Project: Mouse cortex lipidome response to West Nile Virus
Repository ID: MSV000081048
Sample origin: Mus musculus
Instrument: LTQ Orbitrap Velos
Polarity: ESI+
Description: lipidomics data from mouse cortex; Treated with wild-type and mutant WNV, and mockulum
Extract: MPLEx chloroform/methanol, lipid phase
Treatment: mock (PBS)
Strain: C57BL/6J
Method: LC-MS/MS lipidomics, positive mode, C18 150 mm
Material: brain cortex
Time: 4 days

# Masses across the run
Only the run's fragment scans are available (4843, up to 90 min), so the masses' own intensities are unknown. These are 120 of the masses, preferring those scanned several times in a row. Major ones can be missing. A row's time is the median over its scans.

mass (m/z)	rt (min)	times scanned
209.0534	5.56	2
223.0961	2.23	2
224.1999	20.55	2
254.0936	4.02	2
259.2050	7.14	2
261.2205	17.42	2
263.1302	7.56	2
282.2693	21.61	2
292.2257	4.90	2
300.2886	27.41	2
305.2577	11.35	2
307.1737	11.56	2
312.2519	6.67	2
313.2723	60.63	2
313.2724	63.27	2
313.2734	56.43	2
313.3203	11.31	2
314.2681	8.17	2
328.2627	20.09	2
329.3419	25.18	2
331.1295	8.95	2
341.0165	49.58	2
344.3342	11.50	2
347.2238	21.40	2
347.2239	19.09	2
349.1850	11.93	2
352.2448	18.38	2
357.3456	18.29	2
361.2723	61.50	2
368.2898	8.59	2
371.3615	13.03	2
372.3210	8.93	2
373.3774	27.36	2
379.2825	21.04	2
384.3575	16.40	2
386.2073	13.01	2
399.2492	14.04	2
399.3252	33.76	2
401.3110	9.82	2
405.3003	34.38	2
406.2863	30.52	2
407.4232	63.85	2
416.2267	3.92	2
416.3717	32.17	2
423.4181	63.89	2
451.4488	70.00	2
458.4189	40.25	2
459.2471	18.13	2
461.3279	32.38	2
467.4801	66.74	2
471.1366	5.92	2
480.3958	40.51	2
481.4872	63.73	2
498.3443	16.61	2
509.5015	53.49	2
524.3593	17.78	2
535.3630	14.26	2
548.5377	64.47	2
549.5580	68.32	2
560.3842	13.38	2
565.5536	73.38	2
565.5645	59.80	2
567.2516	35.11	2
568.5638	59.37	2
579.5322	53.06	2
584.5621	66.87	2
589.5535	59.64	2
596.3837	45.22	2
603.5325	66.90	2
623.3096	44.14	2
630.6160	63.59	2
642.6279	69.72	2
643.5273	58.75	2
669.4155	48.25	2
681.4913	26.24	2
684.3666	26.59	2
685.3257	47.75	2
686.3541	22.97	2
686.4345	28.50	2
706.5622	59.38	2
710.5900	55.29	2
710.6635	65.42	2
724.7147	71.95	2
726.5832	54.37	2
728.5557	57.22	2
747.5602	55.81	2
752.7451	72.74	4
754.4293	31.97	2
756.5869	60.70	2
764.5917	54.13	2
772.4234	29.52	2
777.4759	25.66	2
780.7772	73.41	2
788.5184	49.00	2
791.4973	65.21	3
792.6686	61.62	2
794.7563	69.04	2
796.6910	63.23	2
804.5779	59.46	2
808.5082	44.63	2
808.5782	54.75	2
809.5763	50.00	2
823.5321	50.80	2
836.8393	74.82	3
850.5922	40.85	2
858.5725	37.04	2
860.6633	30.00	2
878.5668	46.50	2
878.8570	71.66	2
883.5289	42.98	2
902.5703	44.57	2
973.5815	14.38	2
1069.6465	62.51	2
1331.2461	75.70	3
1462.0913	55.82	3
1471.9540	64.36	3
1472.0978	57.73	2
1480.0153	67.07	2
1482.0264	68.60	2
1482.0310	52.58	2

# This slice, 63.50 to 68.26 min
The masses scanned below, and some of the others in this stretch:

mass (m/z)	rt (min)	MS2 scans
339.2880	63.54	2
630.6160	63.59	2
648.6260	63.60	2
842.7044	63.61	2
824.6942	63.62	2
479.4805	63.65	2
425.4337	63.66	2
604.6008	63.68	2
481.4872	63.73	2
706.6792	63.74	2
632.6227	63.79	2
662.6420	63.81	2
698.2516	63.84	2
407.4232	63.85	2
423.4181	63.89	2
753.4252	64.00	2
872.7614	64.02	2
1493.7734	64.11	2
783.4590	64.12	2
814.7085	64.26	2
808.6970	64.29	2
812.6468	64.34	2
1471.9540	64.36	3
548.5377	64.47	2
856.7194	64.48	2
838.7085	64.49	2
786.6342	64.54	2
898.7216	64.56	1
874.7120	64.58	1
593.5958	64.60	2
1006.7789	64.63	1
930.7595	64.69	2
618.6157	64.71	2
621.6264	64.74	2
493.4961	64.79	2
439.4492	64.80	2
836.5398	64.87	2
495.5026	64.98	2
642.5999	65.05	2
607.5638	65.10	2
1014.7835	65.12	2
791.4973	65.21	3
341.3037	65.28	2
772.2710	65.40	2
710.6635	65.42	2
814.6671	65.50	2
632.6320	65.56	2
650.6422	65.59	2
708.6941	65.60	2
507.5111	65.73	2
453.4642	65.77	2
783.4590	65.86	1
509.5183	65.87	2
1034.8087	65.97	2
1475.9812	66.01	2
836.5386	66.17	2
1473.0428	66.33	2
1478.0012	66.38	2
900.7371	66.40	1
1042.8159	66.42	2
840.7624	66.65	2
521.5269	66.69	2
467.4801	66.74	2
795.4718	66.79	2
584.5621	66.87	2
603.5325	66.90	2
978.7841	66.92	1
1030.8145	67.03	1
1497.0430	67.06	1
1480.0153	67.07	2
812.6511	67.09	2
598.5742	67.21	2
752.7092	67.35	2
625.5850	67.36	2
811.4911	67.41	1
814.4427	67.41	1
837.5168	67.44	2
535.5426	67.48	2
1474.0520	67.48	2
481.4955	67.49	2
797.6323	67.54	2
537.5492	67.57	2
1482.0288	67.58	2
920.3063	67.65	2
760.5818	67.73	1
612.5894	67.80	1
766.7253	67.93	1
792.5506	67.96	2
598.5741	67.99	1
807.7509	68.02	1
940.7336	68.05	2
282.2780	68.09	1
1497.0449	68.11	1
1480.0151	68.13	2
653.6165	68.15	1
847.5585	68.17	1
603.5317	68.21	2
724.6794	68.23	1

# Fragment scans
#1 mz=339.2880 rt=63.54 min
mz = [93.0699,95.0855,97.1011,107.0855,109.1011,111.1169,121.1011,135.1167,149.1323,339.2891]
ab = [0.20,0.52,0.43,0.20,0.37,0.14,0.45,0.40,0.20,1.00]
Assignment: The ion is C21H39O3+. Confidence 1.00.
Fragment ions: 93.0699: C7H9+; 95.0855: C7H11+; 97.1011: C7H13+; 107.0855: C8H11+; 109.1011: C8H13+; 111.1169: C8H15+; 121.1011: C9H13+; 135.1167: C10H15+; 149.1323: C11H17+; 339.2891: C21H39O3+ precursor

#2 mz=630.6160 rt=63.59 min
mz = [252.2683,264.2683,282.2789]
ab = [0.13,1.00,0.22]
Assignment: [M+H-H2O]+ of Cer 18:1;O2/24:1, C42H81NO3 (rule-based lipid annotation). Double-bond positions are not determined.
Fragment ions: 252.2683: C17H34N+; 264.2683: C18H34N+; 282.2789: C18H36NO+

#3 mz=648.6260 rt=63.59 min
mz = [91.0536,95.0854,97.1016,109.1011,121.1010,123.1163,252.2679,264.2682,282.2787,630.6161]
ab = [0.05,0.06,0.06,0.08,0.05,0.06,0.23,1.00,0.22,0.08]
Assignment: Comes out with scan 2, and the two masses fit one molecule, C42H81NO3, as [M+H-H2O]+ there and [M+H]+ here. [M+H]+ of Cer 18:1;O2/24:1, C42H81NO3 (rule-based lipid annotation). Double-bond positions are not determined.
Fragment ions: 91.0536: C7H7+; 95.0854: C7H11+; 97.1016: C7H13+; 109.1011: C8H13+; 121.1010: C9H13+; 123.1163: C9H15+; 252.2679: C17H34N+; 264.2682: C18H34N+; 282.2787: C18H36NO+; 630.6161: C42H80NO2+ loss of H2O

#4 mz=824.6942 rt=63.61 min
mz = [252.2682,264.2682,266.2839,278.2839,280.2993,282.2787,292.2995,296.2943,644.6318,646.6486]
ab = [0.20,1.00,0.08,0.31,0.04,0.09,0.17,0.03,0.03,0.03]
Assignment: Lipid: HexCer 43:2;O2 (C49H93NO8, [M+H]+).
Fragment ions: 252.2682: C17H34N+; 264.2682: C18H34N+; 266.2839: C18H36N+; 278.2839: C19H36N+; 280.2993: C19H38N+; 282.2787: C18H36NO+; 292.2995: C20H38N+

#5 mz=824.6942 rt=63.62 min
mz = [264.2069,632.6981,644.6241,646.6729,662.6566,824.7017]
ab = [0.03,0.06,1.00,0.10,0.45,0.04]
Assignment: Tentatively the lipid HexCer 43:1;O3 (C49H95NO9, [M+H-H2O]+). Confidence 0.61.
Fragment ions: 644.6241: C47H80+•; 824.7017: C49H94NO8+ precursor

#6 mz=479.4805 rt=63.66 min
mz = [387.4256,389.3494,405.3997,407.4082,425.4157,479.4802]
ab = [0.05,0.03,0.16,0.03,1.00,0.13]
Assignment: Tentative composition C32H63O2+. A better scan would help confirm this. Much of the strong signal is not assigned to this ion.

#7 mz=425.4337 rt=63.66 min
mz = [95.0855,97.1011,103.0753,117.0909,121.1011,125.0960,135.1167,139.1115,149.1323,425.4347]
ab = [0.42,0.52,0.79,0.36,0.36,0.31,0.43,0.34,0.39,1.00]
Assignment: The ion is C28H57O2+. Confidence 0.98.
Fragment ions: 95.0855: C7H11+; 97.1011: C7H13+; 103.0753: C5H11O2+; 117.0909: C6H13O2+; 121.1011: C9H13+; 125.0960: C8H13O+; 135.1167: C10H15+; 139.1115: C9H15O+; 149.1323: C11H17+; 425.4347: C28H57O2+ precursor

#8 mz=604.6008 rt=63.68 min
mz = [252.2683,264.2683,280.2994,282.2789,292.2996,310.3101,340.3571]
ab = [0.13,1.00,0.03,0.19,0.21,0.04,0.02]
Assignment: [M+H-H2O]+ of Cer 18:1;O2/22:0, C40H79NO3 (rule-based lipid annotation). Double-bond positions are not determined.
Fragment ions: 252.2683: C17H34N+; 264.2683: C18H34N+; 282.2789: C18H36NO+; 292.2996: C20H38N+

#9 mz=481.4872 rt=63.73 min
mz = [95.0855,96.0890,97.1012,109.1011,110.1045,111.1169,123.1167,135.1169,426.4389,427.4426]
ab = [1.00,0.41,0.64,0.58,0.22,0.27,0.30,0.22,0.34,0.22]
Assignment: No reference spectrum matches. Formula: undetermined. Low-mass fragments fit 135.1169 C10H15+, 123.1167 C9H15+, 111.1169 C8H15+, 109.1011 C8H13+, 97.1012 C7H13+, 95.0855 C7H11+.

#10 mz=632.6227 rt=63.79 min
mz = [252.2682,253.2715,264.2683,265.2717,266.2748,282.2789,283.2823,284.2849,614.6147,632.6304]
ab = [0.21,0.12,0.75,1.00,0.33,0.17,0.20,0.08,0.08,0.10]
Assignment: Tentative composition C42H80NO2+. What was isolated is the M+2 isotope of that ion.

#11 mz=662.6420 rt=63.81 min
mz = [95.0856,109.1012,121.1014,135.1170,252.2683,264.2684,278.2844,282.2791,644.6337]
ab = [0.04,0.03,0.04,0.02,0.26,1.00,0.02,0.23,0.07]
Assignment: Lipid: Cer 18:1;O2/25:1 (C43H83NO3, [M+H]+). Double-bond positions are not determined.
Fragment ions: 95.0856: C7H11+; 252.2683: C17H34N+; 264.2684: C18H34N+; 282.2791: C18H36NO+; 644.6337: C43H82NO2+ loss of H2O

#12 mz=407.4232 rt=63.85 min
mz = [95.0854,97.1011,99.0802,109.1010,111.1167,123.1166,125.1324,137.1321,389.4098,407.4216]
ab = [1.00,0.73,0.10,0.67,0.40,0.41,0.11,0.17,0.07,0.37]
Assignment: Likely formula C28H54O ([M+H]+, ion C28H55O+). Confidence 0.86.
Fragment ions: 95.0854: C7H11+; 97.1011: C7H13+; 99.0802: C6H11O+; 109.1010: C8H13+; 111.1167: C8H15+; 123.1166: C9H15+; 125.1324: C9H17+; 137.1321: C10H17+; 407.4216: C28H55O+ precursor

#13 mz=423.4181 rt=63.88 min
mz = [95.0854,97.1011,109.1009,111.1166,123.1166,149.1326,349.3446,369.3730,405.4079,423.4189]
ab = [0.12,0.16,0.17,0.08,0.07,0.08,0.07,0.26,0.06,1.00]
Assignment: Tentatively the lipid FA 28:1 (C28H54O2, [M+H]+). Confidence 0.62.
Fragment ions: 95.0854: C7H11+; 97.1011: C7H13+; 109.1009: C8H13+; 111.1166: C8H15+; 123.1166: C9H15+; 149.1326: C11H17+; 349.3446: C24H45O+ loss of C4H10O; 369.3730: C24H49O2+ loss of C4H6; 405.4079: C28H53O+ loss of H2O; 423.4189: C28H55O2+ precursor

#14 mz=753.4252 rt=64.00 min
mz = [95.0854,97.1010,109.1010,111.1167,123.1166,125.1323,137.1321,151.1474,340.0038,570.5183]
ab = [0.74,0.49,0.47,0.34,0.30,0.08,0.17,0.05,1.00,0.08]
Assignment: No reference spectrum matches. Formula: undetermined. Low-mass fragments fit 151.1474 C11H19+, 137.1321 C10H17+, 125.1323 C9H17+, 123.1166 C9H15+, 111.1167 C8H15+, 109.1010 C8H13+, 97.1010 C7H13+, 95.0854 C7H11+.

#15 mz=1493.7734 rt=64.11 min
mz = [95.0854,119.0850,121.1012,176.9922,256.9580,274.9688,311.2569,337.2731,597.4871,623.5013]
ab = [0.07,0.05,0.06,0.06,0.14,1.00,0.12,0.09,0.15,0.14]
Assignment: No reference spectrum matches. Formula: undetermined. Low-mass fragments fit 121.1012 C9H13+, 119.0850 C9H11+, 95.0854 C7H11+.

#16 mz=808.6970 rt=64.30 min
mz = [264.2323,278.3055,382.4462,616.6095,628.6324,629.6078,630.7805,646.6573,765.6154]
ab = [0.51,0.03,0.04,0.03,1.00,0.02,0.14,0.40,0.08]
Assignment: The ion is C49H94NO7+. A better scan would help confirm this.

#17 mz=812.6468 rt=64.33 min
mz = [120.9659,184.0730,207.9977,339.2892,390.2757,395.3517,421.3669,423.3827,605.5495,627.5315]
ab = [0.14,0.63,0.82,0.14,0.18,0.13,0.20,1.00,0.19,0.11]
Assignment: Tentatively the lipid PE O-42:3 (C47H90NO7P, [M+H]+). Confidence 0.51.
Fragment ions: 184.0730: C5H15NO4P+; 339.2892: C21H39O3+; 390.2757: C20H41NO4P+; 395.3517: C25H47O3+; 421.3669: C27H49O3+; 423.3827: C27H51O3+; 605.5495: C39H73O4+

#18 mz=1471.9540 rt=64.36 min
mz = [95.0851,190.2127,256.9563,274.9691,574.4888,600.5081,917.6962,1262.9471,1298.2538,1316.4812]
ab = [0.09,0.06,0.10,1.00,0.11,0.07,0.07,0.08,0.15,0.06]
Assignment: Tentative composition C81H142NaO17P2+. Confidence 0.55.
Fragment ions: 95.0851: C7H11+; 274.9691: C3H10NaO9P2+

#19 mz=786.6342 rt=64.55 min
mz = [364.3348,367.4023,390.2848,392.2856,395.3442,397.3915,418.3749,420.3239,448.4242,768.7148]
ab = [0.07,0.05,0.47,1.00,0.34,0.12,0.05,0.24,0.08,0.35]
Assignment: Tentative composition C45H89NO7P+.

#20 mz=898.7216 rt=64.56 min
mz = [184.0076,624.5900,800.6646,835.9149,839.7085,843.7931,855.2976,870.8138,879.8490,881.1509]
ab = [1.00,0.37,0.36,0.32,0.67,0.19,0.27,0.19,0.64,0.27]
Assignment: Tentative composition C52H101NO8P+. A better scan would help confirm this.

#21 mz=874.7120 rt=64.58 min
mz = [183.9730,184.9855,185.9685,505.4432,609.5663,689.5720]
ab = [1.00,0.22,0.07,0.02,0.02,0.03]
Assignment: Tentative composition C50H99NO8P+. What was isolated is the M+2 isotope of that ion.

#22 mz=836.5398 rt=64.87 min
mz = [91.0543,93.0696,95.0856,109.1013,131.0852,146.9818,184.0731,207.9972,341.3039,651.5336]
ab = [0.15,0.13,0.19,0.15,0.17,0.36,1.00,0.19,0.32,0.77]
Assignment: Likely formula C46H78NO10P ([M+H]+, ion C46H79NO10P+). Confidence 0.95. Likely class: Glycerophospholipids.
Fragment ions: 91.0543: C7H7+; 93.0696: C7H9+; 95.0856: C7H11+; 109.1013: C8H13+; 131.0852: C10H11+; 184.0731: C5H15NO4P+; 341.3039: C21H41O3+

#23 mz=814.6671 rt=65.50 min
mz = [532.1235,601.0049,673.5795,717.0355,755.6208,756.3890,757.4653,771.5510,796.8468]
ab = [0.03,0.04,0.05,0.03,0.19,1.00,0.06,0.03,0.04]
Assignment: Tentative composition C54H88NO4+. A better scan would help confirm this. Much of the strong signal is not assigned to this ion.

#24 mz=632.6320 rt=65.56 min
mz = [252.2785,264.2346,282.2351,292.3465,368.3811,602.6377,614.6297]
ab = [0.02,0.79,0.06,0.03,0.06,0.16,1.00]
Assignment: The ion is C42H82NO2+. A better scan would help confirm this.

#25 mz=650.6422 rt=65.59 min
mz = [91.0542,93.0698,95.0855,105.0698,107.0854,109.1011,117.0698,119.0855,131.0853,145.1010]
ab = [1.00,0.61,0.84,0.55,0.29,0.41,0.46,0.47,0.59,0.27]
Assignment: Tentative composition C42H84NO3+. This ion alone may not settle the call. Confidence 0.59.
Fragment ions: 91.0542: C7H7+; 93.0698: C7H9+; 95.0855: C7H11+; 105.0698: C8H9+; 107.0854: C8H11+; 109.1011: C8H13+; 117.0698: C9H9+; 119.0855: C9H11+; 131.0853: C10H11+; 145.1010: C11H13+

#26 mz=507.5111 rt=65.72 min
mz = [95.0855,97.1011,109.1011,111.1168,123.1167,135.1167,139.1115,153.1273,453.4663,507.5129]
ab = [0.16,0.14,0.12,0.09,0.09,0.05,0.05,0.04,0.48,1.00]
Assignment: Tentative composition C34H67O2+. Confidence 0.52.
Fragment ions: 95.0855: C7H11+; 97.1011: C7H13+; 109.1011: C8H13+; 111.1168: C8H15+; 123.1167: C9H15+; 135.1167: C10H15+; 139.1115: C9H15O+; 153.1273: C10H17O+; 453.4663: C30H61O2+ loss of C4H6; 507.5129: C34H67O2+ precursor

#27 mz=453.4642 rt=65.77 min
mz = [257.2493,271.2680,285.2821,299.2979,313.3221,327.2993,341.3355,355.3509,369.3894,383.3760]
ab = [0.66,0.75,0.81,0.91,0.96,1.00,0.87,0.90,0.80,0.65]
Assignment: Tentative composition C30H61O2+. Much of the strong signal is not assigned to this ion.

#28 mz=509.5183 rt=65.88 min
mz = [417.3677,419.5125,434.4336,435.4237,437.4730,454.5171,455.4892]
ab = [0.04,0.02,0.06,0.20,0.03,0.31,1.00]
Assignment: Tentative composition C34H67O2+. What was isolated is the M+2 isotope of that ion.

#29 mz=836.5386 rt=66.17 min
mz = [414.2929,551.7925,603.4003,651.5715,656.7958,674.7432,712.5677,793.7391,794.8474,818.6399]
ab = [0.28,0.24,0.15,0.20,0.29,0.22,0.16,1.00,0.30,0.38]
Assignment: The ion is C46H79NO10P+. A better scan would help confirm this.

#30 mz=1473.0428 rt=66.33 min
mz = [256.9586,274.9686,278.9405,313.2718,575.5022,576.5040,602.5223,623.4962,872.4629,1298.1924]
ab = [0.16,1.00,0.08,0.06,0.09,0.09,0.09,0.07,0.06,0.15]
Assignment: Tentative composition C81H152NO17P2+. Confidence 0.80. Likely class: Glycerophospholipids. This ion alone may not settle the call.

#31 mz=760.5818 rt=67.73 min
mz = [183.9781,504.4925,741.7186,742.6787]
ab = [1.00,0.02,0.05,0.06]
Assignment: The ion is C42H83NO8P+. A better scan would help confirm this.

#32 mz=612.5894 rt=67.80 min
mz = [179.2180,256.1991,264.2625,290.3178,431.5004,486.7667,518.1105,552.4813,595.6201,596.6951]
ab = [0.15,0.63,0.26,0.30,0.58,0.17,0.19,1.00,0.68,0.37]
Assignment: Tentative composition C38H78NO4+. A better scan would help confirm this.

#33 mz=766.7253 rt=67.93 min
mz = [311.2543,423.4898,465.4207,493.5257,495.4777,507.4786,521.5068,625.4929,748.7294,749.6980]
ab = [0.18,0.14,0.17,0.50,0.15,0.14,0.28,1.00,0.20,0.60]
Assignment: Tentative composition C48H96NO5+.

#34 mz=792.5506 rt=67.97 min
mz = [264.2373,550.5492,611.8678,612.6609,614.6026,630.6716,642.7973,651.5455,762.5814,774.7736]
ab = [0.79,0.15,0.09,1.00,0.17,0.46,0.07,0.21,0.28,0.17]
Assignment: Tentative composition C45H79NO8P+. Much of the strong signal is not assigned to this ion.

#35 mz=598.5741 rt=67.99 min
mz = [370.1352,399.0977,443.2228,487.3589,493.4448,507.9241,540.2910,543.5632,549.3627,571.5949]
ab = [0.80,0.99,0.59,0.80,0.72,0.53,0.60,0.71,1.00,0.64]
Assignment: Tentative composition C37H76NO4+. A better scan would help confirm this.

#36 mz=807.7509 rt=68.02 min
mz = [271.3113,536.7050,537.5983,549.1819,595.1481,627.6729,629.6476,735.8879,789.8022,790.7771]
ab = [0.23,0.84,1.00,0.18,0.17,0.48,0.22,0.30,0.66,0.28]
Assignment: Tentative composition C50H99N2O5+. This ion alone may not settle the call.

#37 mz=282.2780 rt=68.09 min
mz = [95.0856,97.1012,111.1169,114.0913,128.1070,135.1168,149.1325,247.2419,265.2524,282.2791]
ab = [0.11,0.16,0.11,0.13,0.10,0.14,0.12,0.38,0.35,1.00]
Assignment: Tentatively the lipid FA 18:1 amide (C18H35NO, [M+H]+). Confidence 0.53.
Fragment ions: 95.0856: C7H11+; 97.1012: C7H13+; 111.1169: C8H15+; 114.0913: C6H12NO+; 128.1070: C7H14NO+; 135.1168: C10H15+; 149.1325: C11H17+; 247.2419: C18H31+ loss of H2O + NH3; 265.2524: C18H33O+ loss of NH3; 282.2791: C18H36NO+ precursor

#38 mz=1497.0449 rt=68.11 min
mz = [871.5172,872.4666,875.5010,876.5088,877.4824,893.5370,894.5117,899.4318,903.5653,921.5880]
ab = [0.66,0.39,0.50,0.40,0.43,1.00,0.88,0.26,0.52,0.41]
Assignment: Tentative composition C83H152NO17P2+. Much of the strong signal is not assigned to this ion.

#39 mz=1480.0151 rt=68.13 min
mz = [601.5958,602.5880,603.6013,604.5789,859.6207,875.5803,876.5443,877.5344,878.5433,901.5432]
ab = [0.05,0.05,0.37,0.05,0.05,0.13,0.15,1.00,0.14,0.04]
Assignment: Tentative composition C81H150NaO17P2+. A better scan would help confirm this. Much of the strong signal is not assigned to this ion.

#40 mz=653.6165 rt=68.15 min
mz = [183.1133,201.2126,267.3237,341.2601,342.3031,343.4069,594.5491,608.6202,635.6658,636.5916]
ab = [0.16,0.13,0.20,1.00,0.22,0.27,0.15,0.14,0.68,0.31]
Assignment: Tentative composition C40H81N2O4+.

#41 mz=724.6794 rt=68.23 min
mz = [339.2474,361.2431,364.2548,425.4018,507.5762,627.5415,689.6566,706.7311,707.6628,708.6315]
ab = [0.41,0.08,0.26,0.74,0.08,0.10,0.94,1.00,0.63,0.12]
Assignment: Tentative composition C45H90NO5+. Much of the strong signal is not assigned to this ion.

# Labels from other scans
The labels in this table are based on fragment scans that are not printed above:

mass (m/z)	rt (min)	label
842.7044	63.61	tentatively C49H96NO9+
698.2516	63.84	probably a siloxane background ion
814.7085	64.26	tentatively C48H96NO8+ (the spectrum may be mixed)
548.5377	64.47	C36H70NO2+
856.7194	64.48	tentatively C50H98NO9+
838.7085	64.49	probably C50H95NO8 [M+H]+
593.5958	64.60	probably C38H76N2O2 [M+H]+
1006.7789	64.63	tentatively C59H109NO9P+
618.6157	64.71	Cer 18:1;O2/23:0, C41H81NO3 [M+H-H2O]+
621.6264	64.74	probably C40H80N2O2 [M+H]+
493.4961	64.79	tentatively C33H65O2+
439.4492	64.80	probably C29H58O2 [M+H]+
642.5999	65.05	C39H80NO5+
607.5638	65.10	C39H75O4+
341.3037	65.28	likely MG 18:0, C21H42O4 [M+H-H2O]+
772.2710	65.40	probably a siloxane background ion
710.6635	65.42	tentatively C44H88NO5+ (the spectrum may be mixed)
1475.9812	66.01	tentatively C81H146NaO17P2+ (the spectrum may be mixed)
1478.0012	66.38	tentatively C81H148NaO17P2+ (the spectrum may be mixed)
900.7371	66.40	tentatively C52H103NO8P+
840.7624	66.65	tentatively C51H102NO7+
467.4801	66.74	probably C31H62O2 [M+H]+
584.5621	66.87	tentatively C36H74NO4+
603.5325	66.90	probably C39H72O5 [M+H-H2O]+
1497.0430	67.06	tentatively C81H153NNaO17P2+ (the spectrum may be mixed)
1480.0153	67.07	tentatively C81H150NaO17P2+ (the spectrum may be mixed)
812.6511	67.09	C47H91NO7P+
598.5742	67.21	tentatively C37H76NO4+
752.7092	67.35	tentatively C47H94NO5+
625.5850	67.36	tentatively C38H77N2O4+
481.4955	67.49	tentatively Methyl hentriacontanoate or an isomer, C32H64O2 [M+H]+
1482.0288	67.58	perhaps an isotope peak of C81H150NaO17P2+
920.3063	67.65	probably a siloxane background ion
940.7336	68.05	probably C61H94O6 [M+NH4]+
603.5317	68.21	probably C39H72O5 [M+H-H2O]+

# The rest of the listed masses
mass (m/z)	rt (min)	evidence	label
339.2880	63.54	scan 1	C21H39O3+
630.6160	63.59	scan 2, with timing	probably [M+H-H2O]+ of the molecule that gives 648.6260 (Cer 18:1;O2/24:1)
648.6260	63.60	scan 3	Cer 18:1;O2/24:1, C42H81NO3 [M+H]+
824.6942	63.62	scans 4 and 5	HexCer 43:2;O2, C49H93NO8 [M+H]+
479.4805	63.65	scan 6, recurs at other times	tentatively C32H63O2+ (the spectrum may be mixed) (perhaps background, or a peak's tail)
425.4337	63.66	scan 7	C28H57O2+
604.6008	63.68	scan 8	Cer 18:1;O2/22:0, C40H79NO3 [M+H-H2O]+
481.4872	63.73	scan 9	unlabelled
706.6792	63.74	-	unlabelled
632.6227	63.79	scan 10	perhaps an isotope peak of C42H80NO2+
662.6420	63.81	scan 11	Cer 18:1;O2/25:1, C43H83NO3 [M+H]+
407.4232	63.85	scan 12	probably C28H54O [M+H]+
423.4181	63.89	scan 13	tentatively FA 28:1, C28H54O2 [M+H]+
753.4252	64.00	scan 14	unlabelled
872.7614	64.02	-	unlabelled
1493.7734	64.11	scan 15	unlabelled
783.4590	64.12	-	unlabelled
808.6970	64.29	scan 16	probably C49H94NO7+
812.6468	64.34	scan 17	tentatively PE O-42:3, C47H90NO7P [M+H]+
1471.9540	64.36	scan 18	tentatively C81H142NaO17P2+
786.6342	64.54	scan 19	tentatively C45H89NO7P+
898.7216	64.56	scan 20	tentatively C52H101NO8P+
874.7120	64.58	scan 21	perhaps an isotope peak of C50H99NO8P+
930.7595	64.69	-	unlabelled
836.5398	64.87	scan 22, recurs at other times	probably C46H78NO10P [M+H]+ (perhaps background, or a peak's tail)
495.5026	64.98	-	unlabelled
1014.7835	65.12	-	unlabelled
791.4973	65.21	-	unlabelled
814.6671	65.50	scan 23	tentatively C54H88NO4+ (the spectrum may be mixed)
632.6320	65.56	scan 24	probably C42H82NO2+
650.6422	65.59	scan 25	tentatively C42H84NO3+
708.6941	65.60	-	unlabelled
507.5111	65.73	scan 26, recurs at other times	tentatively C34H67O2+ (perhaps background, or a peak's tail)
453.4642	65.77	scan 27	tentatively C30H61O2+ (the spectrum may be mixed)
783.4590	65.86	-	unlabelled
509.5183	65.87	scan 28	perhaps an isotope peak of C34H67O2+
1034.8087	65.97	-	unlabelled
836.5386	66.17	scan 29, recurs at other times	probably C46H79NO10P+ (perhaps background, or a peak's tail)
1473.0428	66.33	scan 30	tentatively C81H152NO17P2+
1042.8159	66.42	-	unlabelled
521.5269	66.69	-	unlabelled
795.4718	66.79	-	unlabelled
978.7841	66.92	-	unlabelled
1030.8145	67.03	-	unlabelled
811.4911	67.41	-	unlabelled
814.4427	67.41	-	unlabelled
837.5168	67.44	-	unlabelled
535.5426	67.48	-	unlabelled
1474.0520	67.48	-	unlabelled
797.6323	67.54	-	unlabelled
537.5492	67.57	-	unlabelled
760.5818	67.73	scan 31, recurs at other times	probably C42H83NO8P+ (perhaps background, or a peak's tail)
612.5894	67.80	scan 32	tentatively C38H78NO4+
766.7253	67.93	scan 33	tentatively C48H96NO5+
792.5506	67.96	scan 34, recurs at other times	tentatively C45H79NO8P+ (the spectrum may be mixed) (perhaps background, or a peak's tail)
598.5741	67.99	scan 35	tentatively C37H76NO4+
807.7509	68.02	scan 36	tentatively C50H99N2O5+
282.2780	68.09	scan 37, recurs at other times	tentatively FA 18:1 amide, C18H35NO [M+H]+, usually a lab contaminant (perhaps background, or a peak's tail)
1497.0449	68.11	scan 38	tentatively C83H152NO17P2+ (the spectrum may be mixed)
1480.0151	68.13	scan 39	tentatively C81H150NaO17P2+ (the spectrum may be mixed)
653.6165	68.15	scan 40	tentatively C40H81N2O4+
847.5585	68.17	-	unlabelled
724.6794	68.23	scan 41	tentatively C45H90NO5+ (the spectrum may be mixed)

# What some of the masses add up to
- At 63.60 min, 2 masses probably come from one molecule, Cer 18:1;O2/24:1 (C42H81NO3): 648.6260 [M+H]+ and 630.6160 [M+H-H2O]+.